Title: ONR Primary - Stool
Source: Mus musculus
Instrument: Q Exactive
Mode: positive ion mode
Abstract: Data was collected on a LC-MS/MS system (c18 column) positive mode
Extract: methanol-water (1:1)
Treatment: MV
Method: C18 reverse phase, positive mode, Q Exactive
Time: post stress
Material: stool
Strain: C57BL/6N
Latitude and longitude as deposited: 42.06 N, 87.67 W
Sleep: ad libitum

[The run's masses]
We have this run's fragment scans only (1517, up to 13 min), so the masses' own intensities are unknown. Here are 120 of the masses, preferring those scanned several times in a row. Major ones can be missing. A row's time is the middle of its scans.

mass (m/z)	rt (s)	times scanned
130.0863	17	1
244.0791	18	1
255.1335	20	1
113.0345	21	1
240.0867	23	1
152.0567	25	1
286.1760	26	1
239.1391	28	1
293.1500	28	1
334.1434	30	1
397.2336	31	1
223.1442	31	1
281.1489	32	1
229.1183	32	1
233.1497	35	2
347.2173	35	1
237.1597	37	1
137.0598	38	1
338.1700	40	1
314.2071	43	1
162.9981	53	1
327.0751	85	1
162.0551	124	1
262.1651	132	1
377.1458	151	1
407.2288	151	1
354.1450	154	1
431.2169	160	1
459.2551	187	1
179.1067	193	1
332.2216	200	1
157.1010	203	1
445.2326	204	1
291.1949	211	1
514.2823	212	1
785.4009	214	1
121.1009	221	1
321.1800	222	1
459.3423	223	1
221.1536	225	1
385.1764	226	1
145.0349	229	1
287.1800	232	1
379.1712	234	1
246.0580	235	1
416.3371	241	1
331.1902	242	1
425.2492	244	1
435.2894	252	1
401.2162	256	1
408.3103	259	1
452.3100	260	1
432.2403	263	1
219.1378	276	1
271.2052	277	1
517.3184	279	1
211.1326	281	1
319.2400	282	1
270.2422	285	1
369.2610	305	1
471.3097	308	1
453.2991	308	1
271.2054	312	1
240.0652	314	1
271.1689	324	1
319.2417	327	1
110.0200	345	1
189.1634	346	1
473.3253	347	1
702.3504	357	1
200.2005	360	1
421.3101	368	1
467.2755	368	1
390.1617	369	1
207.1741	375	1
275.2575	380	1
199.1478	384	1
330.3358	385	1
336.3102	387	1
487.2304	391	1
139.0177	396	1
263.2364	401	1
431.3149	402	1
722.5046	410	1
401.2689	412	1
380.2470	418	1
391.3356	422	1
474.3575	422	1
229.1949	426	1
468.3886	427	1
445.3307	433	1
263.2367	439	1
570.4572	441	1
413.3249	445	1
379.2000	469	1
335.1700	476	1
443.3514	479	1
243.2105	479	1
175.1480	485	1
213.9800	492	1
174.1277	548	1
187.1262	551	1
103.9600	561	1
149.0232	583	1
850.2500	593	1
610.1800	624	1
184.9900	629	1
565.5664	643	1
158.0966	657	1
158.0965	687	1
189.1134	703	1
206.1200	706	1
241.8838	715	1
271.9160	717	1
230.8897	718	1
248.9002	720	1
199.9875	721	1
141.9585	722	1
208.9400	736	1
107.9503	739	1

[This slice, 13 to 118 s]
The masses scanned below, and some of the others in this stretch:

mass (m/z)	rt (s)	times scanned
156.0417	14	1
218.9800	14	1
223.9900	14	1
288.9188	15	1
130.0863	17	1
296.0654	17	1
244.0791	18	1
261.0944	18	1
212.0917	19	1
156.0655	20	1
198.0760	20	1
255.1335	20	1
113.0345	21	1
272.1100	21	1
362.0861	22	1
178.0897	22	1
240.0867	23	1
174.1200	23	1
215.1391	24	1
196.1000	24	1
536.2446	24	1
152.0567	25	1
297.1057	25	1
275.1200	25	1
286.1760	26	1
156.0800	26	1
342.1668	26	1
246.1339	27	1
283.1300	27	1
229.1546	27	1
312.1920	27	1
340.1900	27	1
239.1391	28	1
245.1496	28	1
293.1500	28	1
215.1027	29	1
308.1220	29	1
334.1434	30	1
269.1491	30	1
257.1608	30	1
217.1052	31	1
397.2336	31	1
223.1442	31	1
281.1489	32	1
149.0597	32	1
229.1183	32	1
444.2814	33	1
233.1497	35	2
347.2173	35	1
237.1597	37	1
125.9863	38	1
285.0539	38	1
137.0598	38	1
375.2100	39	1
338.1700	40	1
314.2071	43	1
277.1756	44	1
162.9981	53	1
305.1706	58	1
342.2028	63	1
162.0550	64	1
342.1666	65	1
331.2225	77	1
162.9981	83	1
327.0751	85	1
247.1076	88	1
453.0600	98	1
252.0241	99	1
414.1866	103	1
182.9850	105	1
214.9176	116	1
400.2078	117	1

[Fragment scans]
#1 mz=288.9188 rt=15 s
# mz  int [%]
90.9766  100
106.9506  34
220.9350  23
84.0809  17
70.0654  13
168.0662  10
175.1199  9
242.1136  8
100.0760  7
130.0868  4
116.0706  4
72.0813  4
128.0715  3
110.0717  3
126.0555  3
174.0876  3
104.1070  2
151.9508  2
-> Fragments with one fitting formula: 84.0809 C5H10N+, 70.0654 C4H8N+. Possible markers: 84.0809 (lysine or pipecolate immonium).

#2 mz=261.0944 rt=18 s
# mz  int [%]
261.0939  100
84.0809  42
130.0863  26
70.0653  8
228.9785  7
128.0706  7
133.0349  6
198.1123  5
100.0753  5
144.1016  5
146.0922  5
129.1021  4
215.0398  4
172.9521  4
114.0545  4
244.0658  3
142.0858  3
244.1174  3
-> Fragments with one fitting formula: 146.0922 C5H12N3O2+, 130.0863 C6H12NO2+, 129.1021 C6H13N2O+, 128.0706 C6H10NO2+, 114.0545 C5H8NO2+, 84.0809 C5H10N+, 70.0653 C4H8N+. Possible markers: 84.0809 (lysine or pipecolate immonium), 70.0653 (proline immonium).

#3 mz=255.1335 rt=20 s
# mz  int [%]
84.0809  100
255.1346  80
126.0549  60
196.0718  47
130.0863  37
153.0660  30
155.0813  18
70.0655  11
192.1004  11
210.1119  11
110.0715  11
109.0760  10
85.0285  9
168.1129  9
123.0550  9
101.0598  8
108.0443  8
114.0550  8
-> C12H19N2O4+; most likely C12H18N2O4 as [M+H]+. No structure assigned. Likely class: Carboxylic acids and derivatives.
Candidates for C12H18N2O4 [M+H]+, with the chance of each:
Pyridosine, Cc1cc(=O)c(O)cn1CCCCC(N)C(=O)O (0.17)
Furosine, NC(CCCCNCC(=O)c1ccco1)C(=O)O (0.06)
not listed (0.77)
Assigned peaks:
255.1346: precursor
210.1119: C11H16NO3+ (CH3NO lost)
155.0813: C7H11N2O2+ (C5H8O2 lost)
153.0660: C7H9N2O2+ (C5H10O2 lost)
130.0863: C6H12NO2+ (C6H7NO2 lost)
126.0549: C6H8NO2+ (C6H11NO2 lost)
123.0550: C6H7N2O+ (C6H12O3 lost)
114.0550: C5H8NO2+ (C7H11NO2 lost)
109.0760: C6H9N2+ (C6H10O4 lost)
108.0443: C6H6NO+ (C6H13NO3 lost)
101.0598: C5H9O2+ (C7H10N2O2 lost)
85.0285: C4H5O2+ (C8H14N2O2 lost)
84.0809: C5H10N+ (C7H9NO4 lost)
70.0655: C4H8N+ (C8H11NO4 lost)

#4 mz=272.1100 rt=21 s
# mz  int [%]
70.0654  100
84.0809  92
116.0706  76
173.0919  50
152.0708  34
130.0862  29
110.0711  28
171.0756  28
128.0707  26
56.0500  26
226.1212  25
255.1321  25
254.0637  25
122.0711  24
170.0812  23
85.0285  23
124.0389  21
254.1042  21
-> Fragments with one fitting formula: 130.0862 C6H12NO2+, 128.0707 C6H10NO2+, 122.0711 C6H8N3+, 116.0706 C5H10NO2+, 110.0711 C5H8N3+, 85.0285 C4H5O2+, 84.0809 C5H10N+, 70.0654 C4H8N+, 56.0500 C3H6N+. Possible markers: 110.0711 (histidine immonium), 84.0809 (lysine or pipecolate immonium), 70.0654 (proline immonium).

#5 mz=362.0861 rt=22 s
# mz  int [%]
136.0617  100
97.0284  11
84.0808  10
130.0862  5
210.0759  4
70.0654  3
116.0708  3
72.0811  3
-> C11H17N5O7P+; most likely C11H16N5O7P as [M+H]+. No structure assigned.
Candidates for C11H16N5O7P [M+H]+, with the chance of each:
COP(=O)(O)OCC1OC(n2cnc3c(N)ncnc32)C(O)C1O (0.21)
2'-O-methyladenosine 5'-monophosphate, COC1C(O)C(COP(=O)(O)O)OC1n1cnc2c(N)ncnc21 (0.04)
not listed (0.75)
Assigned peaks:
136.0617: C5H6N5+
130.0862: C6H12NO2+
97.0284: C5H5O2+
84.0808: C5H10N+

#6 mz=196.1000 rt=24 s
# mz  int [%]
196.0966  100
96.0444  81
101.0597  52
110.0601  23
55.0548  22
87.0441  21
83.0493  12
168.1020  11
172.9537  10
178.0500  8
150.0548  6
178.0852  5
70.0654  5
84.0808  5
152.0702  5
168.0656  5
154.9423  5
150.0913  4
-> Formula candidates: C7H18NO3S+ 0.86. If right, neutral C7H17NO3S, [M+H]+. Assuming C7H18NO3S+: assigned ions: 110.0601 C6H8NO+, 101.0597 C5H9O2+, 96.0444 C5H6NO+, 87.0441 C4H7O2+, 84.0808 C5H10N+, 83.0493 C5H7O+, 70.0654 C4H8N+, 55.0548 C4H7+.

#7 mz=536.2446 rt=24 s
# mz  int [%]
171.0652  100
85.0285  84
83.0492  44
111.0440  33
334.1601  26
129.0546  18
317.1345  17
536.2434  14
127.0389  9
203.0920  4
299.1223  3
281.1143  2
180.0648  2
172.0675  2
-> Fragments with one fitting formula: 129.0546 C6H9O3+, 127.0389 C6H7O3+, 111.0440 C6H7O2+, 85.0285 C4H5O2+, 83.0492 C5H7O+.

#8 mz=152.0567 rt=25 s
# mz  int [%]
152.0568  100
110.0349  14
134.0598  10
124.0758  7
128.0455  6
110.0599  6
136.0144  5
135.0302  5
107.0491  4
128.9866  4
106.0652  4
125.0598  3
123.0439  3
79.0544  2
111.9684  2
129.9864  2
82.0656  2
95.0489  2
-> The ion is C5H6N5O+.

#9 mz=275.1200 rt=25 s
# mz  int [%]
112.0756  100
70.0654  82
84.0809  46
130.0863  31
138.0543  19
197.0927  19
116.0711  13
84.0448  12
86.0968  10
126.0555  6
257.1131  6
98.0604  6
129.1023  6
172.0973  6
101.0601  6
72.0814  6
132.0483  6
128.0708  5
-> Fragments with one fitting formula: 130.0863 C6H12NO2+, 129.1023 C6H13N2O+, 116.0711 C5H10NO2+, 112.0756 C6H10NO+, 101.0601 C5H9O2+, 98.0604 C5H8NO+, 86.0968 C5H12N+, 84.0809 C5H10N+, 84.0448 C4H6NO+, 72.0814 C4H10N+, 70.0654 C4H8N+. Possible markers: 84.0809 (lysine or pipecolate immonium), 70.0654 (proline immonium). Formula candidates: C15H19N2OS+ 0.29.

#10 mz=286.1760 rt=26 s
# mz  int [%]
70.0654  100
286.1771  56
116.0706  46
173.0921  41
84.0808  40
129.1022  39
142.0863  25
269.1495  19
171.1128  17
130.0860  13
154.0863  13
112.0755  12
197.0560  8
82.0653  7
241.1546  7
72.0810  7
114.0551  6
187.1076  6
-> C13H24N3O4+; most likely C13H23N3O4 as [M+H]+. No structure assigned. Likely class: Carboxylic acids and derivatives.
Candidates for C13H23N3O4 [M+H]+, with the chance of each:
NCCCCCC(=O)NCC(=O)N1CCCC1C(=O)O (0.17)
CC(=O)NC(CCCCN)C(=O)N1CCCC1C(=O)O (in silico) (0.07)
not listed (0.76)
Assigned peaks:
286.1771: precursor
269.1495: C13H21N2O4+ (NH3 lost)
241.1546: C12H21N2O3+ (CH3NO lost)
187.1076: C8H15N2O3+ (C5H9NO lost)
173.0921: C7H13N2O3+ (C6H11NO lost)
171.1128: C8H15N2O2+ (C5H9NO2 lost)
154.0863: C8H12NO2+ (C5H12N2O2 lost)
142.0863: C7H12NO2+ (C6H12N2O2 lost)
130.0860: C6H12NO2+ (C7H12N2O2 lost)
129.1022: C6H13N2O+ (C7H11NO3 lost)
116.0706: C5H10NO2+ (C8H14N2O2 lost)
114.0551: C5H8NO2+ (C8H16N2O2 lost)
112.0755: C6H10NO+ (C7H14N2O3 lost)
84.0808: C5H10N+
82.0653: C5H8N+
72.0810: C4H10N+
70.0654: C4H8N+

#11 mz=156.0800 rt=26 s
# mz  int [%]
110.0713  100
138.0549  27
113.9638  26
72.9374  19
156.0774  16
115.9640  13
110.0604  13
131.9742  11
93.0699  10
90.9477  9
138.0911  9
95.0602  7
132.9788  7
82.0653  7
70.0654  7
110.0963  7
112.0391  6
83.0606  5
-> Fragments with one fitting formula: 93.0699 C7H9+, 82.0653 C5H8N+.

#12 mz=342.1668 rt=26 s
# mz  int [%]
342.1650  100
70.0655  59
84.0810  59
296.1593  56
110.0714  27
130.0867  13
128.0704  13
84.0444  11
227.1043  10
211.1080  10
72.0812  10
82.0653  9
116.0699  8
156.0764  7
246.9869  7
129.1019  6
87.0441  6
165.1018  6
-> C15H24N3O6+; most likely C15H23N3O6 as [M+H]+. No structure assigned.
Assigned peaks:
342.1650: precursor
296.1593: C14H22N3O4+ (CH2O2 lost)
227.1043: C13H13N3O+•
211.1080: C10H15N2O3+ (C5H9NO3 lost)
165.1018: C9H13N2O+ (C6H11NO5 lost)
156.0764: C6H10N3O2+ (C9H14O4 lost)
130.0867: C6H12NO2+
129.1019: C6H13N2O+
128.0704: C6H10NO2+
116.0699: C5H10NO2+
110.0714: C5H8N3+
87.0441: C4H7O2+
84.0810: C5H10N+
84.0444: C4H6NO+
82.0653: C5H8N+
72.0812: C4H10N+
70.0655: C4H8N+

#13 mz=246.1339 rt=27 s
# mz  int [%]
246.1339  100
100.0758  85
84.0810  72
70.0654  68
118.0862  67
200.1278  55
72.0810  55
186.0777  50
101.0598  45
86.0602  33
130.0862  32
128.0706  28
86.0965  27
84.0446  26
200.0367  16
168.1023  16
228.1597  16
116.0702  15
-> C11H20NO5+; most likely C11H19NO5 as [M+H]+. No structure assigned. Likely class: Carboxylic acids and derivatives.
Assigned peaks:
246.1339: precursor
200.1278: C10H18NO3+ (CH2O2 lost)
168.1023: C9H14NO2+ (C2H6O3 lost)
130.0862: C6H12NO2+ (C5H8O3 lost)
128.0706: C6H10NO2+ (C5H10O3 lost)
118.0862: C5H12NO2+ (C6H8O3 lost)
116.0702: C5H10NO2+ (C6H10O3 lost)
101.0598: C5H9O2+ (C6H11NO3 lost)
100.0758: C5H10NO+ (C6H10O4 lost)
86.0965: C5H12N+ (C6H8O5 lost)
86.0602: C4H8NO+ (C7H12O4 lost)
84.0810: C5H10N+ (C6H10O5 lost)
84.0446: C4H6NO+ (C7H14O4 lost)
72.0810: C4H10N+ (C7H10O5 lost)
70.0654: C4H8N+ (C7H12O5 lost)

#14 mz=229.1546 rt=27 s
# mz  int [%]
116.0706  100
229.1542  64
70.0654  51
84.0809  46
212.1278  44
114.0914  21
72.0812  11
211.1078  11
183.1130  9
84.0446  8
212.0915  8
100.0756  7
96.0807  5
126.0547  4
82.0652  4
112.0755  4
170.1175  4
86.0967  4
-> C11H21N2O3+; most likely C11H20N2O3 as [M+H]+. No structure assigned. Likely class: Carboxylic acids and derivatives.
Candidates for C11H20N2O3 [M+H]+, with the chance of each:
1-(6-aminohexanoyl)pyrrolidine-2-carboxylic acid, NCCCCCC(=O)N1CCCC1C(=O)O (in silico) (0.19)
not listed (0.81)
Assigned peaks:
229.1542: precursor
212.1278: C11H18NO3+ (NH3 lost)
183.1130: C9H15N2O2+ (C2H6O lost)
170.1175: C9H16NO2+ (C2H5NO lost)
126.0547: C6H8NO2+ (C5H13NO lost)
116.0706: C5H10NO2+ (C6H11NO lost)
114.0914: C6H12NO+ (C5H9NO2 lost)
112.0755: C6H10NO+ (C5H11NO2 lost)
100.0756: C5H10NO+ (C6H11NO2 lost)
96.0807: C6H10N+ (C5H11NO3 lost)
86.0967: C5H12N+ (C6H9NO3 lost)
84.0809: C5H10N+ (C6H11NO3 lost)
84.0446: C4H6NO+ (C7H15NO2 lost)
82.0652: C5H8N+ (C6H13NO3 lost)
72.0812: C4H10N+ (C7H11NO3 lost)
70.0654: C4H8N+ (C7H13NO3 lost)

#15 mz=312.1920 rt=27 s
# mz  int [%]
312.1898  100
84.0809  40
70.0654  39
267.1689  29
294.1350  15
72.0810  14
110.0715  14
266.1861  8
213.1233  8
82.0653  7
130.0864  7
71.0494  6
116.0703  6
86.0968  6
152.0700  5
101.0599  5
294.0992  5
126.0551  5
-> C15H26N3O4+; most likely C15H25N3O4 as [M+H]+. No structure assigned.
Assigned peaks:
312.1898: precursor
266.1861: C14H24N3O2+ (CH2O2 lost)
213.1233: C10H17N2O3+ (C5H9NO lost)
152.0700: C8H10NO2+ (C7H16N2O2 lost)
130.0864: C6H12NO2+ (C9H14N2O2 lost)
126.0551: C6H8NO2+ (C9H18N2O2 lost)
116.0703: C5H10NO2+ (C10H16N2O2 lost)
110.0715: C5H8N3+
101.0599: C5H9O2+
86.0968: C5H12N+
84.0809: C5H10N+
82.0653: C5H8N+
72.0810: C4H10N+
71.0494: C4H7O+
70.0654: C4H8N+

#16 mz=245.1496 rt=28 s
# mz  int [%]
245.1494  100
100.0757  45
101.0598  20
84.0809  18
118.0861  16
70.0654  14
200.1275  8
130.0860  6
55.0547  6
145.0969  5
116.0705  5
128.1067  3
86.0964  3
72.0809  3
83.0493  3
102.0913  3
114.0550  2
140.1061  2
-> The ion is C11H21N2O4+. Likely class: Carboxylic acids and derivatives.
Assigned peaks:
245.1494: precursor
200.1275: C10H18NO3+ (CH3NO lost)
145.0969: C6H13N2O2+ (C5H8O2 lost)
140.1061: C8H14NO+ (C3H7NO3 lost)
130.0860: C6H12NO2+ (C5H9NO2 lost)
128.1067: C7H14NO+ (C4H7NO3 lost)
118.0861: C5H12NO2+ (C6H9NO2 lost)
116.0705: C5H10NO2+ (C6H11NO2 lost)
114.0550: C5H8NO2+ (C6H13NO2 lost)
102.0913: C5H12NO+ (C6H9NO3 lost)
101.0598: C5H9O2+ (C6H12N2O2 lost)
100.0757: C5H10NO+ (C6H11NO3 lost)
86.0964: C5H12N+ (C6H9NO4 lost)
84.0809: C5H10N+ (C6H11NO4 lost)
83.0493: C5H7O+ (C6H14N2O3 lost)
72.0809: C4H10N+ (C7H11NO4 lost)
70.0654: C4H8N+ (C7H13NO4 lost)
55.0547: C4H7+ (C7H14N2O4 lost)

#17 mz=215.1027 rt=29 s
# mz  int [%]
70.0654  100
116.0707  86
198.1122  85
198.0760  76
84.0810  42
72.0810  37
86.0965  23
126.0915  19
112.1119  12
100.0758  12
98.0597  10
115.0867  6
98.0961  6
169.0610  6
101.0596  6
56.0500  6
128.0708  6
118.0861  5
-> C9H15N2O4+; most likely C9H14N2O4 as [M+H]+. No structure assigned. Likely class: Carboxylic acids and derivatives.
Candidates for C9H14N2O4 [M+H]+, with the chance of each:
NC(=O)CCC(=O)N1CCCC1C(=O)O (in silico) (0.16)
not listed (0.84)
Assigned peaks:
198.0760: C9H12NO4+ (NH3 lost)
169.0610: C7H9N2O3+ (C2H6O lost)
128.0708: C6H10NO2+ (C3H5NO2 lost)
126.0915: C7H12NO+ (C2H3NO3 lost)
118.0861: C5H12NO2+ (C4H3NO2 lost)
116.0707: C5H10NO2+ (C4H5NO2 lost)
115.0867: C5H11N2O+ (C4H4O3 lost)
112.1119: C7H14N+ (C2HNO4 lost)
101.0596: C5H9O2+ (C4H6N2O2 lost)
100.0758: C5H10NO+ (C4H5NO3 lost)
98.0961: C6H12N+ (C3H3NO4 lost)
98.0597: C5H8NO+ (C4H7NO3 lost)
86.0965: C5H12N+ (C4H3NO4 lost)
84.0810: C5H10N+ (C4H5NO4 lost)
72.0810: C4H10N+ (C5H5NO4 lost)
70.0654: C4H8N+ (C5H7NO4 lost)
56.0500: C3H6N+ (C6H9NO4 lost)

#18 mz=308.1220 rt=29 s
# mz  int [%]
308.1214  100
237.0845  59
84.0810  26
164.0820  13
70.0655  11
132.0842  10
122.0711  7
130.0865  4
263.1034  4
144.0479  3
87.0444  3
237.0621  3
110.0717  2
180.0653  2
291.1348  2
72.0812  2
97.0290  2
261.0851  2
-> C12H19N3NaO5+; most likely C12H19N3O5 as [M+Na]+. No structure assigned.
Assigned peaks:
308.1214: precursor
237.0845: C9H14N2NaO4+ (C3H5NO lost)
164.0820: C8H10N3O+ (C4H9NaO4 lost)
130.0865: C6H12NO2+ (C6H7N2NaO3 lost)
122.0711: C6H8N3+ (C6H11NaO5 lost)
110.0717: C5H8N3+ (C7H11NaO5 lost)
87.0444: C4H7O2+
84.0810: C5H10N+
70.0655: C4H8N+

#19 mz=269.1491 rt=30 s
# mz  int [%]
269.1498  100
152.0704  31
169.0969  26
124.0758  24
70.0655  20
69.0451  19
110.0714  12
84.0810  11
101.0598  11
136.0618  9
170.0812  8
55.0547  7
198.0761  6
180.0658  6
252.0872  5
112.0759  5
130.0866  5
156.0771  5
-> Elutes with scan 10, and together they fit one molecule, C13H23N3O4, as [M+H]+ there and [M+H-NH3]+ here. Without that clue: [M+H]+ of C13H20N2O4; best candidate, uncertain: Cc1ncc(CO)c(CNC(C(=O)O)C(C)C)c1O.
Candidates for C13H20N2O4 [M+H]+, with the chance of each:
Cc1ncc(CO)c(CNC(C(=O)O)C(C)C)c1O (0.55)
not listed (0.45)
Assigned peaks:
269.1498: precursor
198.0761: C9H12NO4+ (C4H9N lost)
180.0658: C9H10NO3+ (C4H11NO lost)
170.0812: C8H12NO3+ (C5H9NO lost)
169.0969: C8H13N2O2+ (C5H8O2 lost)
152.0704: C8H10NO2+ (C5H11NO2 lost)
130.0866: C6H12NO2+ (C7H9NO2 lost)
124.0758: C7H10NO+ (C6H11NO3 lost)
112.0759: C6H10NO+ (C7H11NO3 lost)
101.0598: C5H9O2+ (C8H12N2O2 lost)
84.0810: C5H10N+ (C8H11NO4 lost)
70.0655: C4H8N+ (C9H13NO4 lost)
69.0451: C3H5N2+
55.0547: C4H7+

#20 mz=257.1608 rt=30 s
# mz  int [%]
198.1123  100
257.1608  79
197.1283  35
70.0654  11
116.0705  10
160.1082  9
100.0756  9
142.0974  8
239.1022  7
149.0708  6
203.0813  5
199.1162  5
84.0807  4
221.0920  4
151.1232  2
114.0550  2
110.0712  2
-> C11H21N4O3+; most likely C11H20N4O3 as [M+H]+. No structure assigned. Likely class: Carboxylic acids and derivatives.
Candidates for C11H20N4O3 [M+H]+, with the chance of each:
N=C(N)NCCCCC(=O)N1CCCC1C(=O)O (in silico) (0.20)
not listed (0.80)
Assigned peaks:
257.1608: precursor
198.1123: C10H16NO3+ (CH5N3 lost)
197.1283: C10H17N2O2+ (CH4N2O lost)
160.1082: C6H14N3O2+ (C5H7NO lost)
149.0708: C8H9N2O+
142.0974: C6H12N3O+ (C5H9NO2 lost)
116.0705: C5H10NO2+ (C6H11N3O lost)
100.0756: C5H10NO+ (C6H11N3O2 lost)
84.0807: C5H10N+ (C6H11N3O3 lost)
70.0654: C4H8N+ (C7H13N3O3 lost)

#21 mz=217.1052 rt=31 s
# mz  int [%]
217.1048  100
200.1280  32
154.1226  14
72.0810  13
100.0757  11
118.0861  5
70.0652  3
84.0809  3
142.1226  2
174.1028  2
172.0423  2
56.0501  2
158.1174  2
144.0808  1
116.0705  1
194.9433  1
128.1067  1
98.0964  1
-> Fragments with one fitting formula: 100.0757 C5H10NO+, 84.0809 C5H10N+, 72.0810 C4H10N+, 70.0652 C4H8N+, 56.0501 C3H6N+.

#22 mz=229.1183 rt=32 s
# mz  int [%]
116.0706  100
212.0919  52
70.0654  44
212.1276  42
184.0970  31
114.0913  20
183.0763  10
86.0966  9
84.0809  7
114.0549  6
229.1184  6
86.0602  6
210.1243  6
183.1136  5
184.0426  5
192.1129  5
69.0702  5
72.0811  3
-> C10H17N2O4+; most likely C10H16N2O4 as [M+H]+. No structure assigned. Likely class: Carboxylic acids and derivatives.
Candidates for C10H16N2O4 [M+H]+, with the chance of each:
CC(CC(N)=O)C(=O)N1CCCC1C(=O)O (0.33)
NC(=O)CCCC(=O)N1CCCC1C(=O)O (in silico) (0.03)
not listed (0.64)
Assigned peaks:
229.1184: precursor
212.0919: C10H14NO4+ (NH3 lost)
184.0970: C9H14NO3+ (CH3NO lost)
183.1136: C9H15N2O2+ (CH2O2 lost)
183.0763: C8H11N2O3+ (C2H6O lost)
116.0706: C5H10NO2+ (C5H7NO2 lost)
114.0913: C6H12NO+ (C4H5NO3 lost)
114.0549: C5H8NO2+ (C5H9NO2 lost)
86.0966: C5H12N+ (C5H5NO4 lost)
86.0602: C4H8NO+ (C6H9NO3 lost)
84.0809: C5H10N+ (C5H7NO4 lost)
70.0654: C4H8N+ (C6H9NO4 lost)
69.0702: C5H9+ (C5H8N2O4 lost)

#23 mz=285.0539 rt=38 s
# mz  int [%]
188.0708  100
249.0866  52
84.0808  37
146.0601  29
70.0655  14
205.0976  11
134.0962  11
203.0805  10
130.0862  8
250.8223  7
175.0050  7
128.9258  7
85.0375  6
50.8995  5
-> Best ion formula, uncertain: C11H13N2O5S+. This spectrum alone may not be enough to confirm it.
Candidates for C11H12N2O5S [M+H]+, with the chance of each:
3-(1H-indol-3-yl)-2-(sulfoamino)propanoic acid, O=C(O)C(Cc1c[nH]c2ccccc12)NS(=O)(=O)O (0.45)
not listed (0.55)
Assigned peaks:
205.0976: C11H13N2O2+ (SO3 lost)
203.0805: C11H11N2O2+ (H2O3S lost)
188.0708: C11H10NO2+ (H3NO3S lost)
175.0050: C6H7O4S+ (C5H6N2O lost)
146.0601: C9H8NO+ (C2H5NO4S lost)
134.0962: C9H12N+ (C2HNO5S lost)
84.0808: C5H10N+
70.0655: C4H8N+

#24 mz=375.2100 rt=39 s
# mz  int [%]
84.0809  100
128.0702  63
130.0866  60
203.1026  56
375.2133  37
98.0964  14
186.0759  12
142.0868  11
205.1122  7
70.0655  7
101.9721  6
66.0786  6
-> Fragments with one fitting formula: 142.0868 C7H12NO2+, 130.0866 C6H12NO2+, 98.0964 C6H12N+, 84.0809 C5H10N+, 70.0655 C4H8N+. Possible markers: 84.0809 (lysine or pipecolate immonium). Formula candidates: C21H31N2O2S+ 0.36.

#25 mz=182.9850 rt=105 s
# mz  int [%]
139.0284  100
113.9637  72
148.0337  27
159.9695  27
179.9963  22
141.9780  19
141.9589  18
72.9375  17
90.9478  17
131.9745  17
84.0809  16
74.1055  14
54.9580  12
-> Likely inorganic or metal-containing ion. This scan alone may not settle the call.

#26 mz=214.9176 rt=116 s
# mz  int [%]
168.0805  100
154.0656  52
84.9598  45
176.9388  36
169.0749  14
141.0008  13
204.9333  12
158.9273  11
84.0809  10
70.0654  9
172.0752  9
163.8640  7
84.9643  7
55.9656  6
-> No annotation.

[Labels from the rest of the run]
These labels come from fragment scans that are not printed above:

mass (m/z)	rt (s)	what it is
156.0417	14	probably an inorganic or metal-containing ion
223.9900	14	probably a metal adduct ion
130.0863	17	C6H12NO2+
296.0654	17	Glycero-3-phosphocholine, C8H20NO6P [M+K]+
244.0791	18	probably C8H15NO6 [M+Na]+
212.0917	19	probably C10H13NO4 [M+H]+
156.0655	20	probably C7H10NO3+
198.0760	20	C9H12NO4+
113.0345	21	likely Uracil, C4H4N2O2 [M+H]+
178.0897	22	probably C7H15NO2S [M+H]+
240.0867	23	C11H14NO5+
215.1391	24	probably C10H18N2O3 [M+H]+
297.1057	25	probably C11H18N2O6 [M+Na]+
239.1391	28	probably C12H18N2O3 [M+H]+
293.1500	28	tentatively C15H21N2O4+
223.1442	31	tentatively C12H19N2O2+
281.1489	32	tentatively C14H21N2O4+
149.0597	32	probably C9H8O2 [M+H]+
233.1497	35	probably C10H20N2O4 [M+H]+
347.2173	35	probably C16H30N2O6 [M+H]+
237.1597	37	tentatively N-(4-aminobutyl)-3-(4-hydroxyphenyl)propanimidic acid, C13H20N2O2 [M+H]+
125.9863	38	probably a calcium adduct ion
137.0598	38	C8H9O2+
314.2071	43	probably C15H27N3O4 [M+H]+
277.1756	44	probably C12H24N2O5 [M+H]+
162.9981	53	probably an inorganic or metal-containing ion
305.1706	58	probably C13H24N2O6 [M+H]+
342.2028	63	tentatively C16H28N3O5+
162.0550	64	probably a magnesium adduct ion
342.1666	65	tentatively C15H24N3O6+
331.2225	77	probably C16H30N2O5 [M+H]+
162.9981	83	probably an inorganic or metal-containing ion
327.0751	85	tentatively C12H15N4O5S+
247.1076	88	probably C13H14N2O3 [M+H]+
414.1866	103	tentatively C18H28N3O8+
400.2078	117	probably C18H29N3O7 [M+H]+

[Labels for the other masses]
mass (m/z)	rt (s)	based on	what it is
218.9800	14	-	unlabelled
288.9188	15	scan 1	unlabelled
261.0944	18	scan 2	unlabelled
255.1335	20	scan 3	probably C12H18N2O4 [M+H]+
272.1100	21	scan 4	unlabelled
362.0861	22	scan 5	probably C11H16N5O7P [M+H]+
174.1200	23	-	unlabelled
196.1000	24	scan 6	unlabelled
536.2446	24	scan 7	unlabelled
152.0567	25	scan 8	probably C5H6N5O+
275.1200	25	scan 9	unlabelled
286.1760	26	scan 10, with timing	probably [M+NH4]+ of the molecule that gives 269.1491 (tentatively Cc1ncc(CO)c(CNC(C(=O)O)C(C)C)c1O)
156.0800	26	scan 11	unlabelled
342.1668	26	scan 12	probably C15H23N3O6 [M+H]+
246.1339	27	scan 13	probably C11H19NO5 [M+H]+
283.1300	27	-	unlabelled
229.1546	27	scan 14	probably C11H20N2O3 [M+H]+
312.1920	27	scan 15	probably C15H25N3O4 [M+H]+
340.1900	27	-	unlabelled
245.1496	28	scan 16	C11H21N2O4+
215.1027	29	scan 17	probably C9H14N2O4 [M+H]+
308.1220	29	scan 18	probably C12H19N3O5 [M+Na]+
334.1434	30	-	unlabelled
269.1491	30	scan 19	tentatively Cc1ncc(CO)c(CNC(C(=O)O)C(C)C)c1O, C13H20N2O4 [M+H]+
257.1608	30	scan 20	probably C11H20N4O3 [M+H]+
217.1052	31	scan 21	unlabelled
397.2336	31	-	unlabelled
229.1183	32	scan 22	probably C10H16N2O4 [M+H]+
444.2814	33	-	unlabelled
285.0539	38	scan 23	tentatively C11H13N2O5S+
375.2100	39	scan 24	unlabelled
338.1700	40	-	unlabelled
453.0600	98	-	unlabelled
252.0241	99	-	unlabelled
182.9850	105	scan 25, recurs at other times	probably an inorganic or metal-containing ion (perhaps background, or a peak's tail)
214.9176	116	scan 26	unlabelled

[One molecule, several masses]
- At 30 s, 2 masses probably come from one molecule, tentatively Cc1ncc(CO)c(CNC(C(=O)O)C(C)C)c1O (C13H20N2O4): 269.1491 [M+H]+ and 286.1760 [M+NH4]+.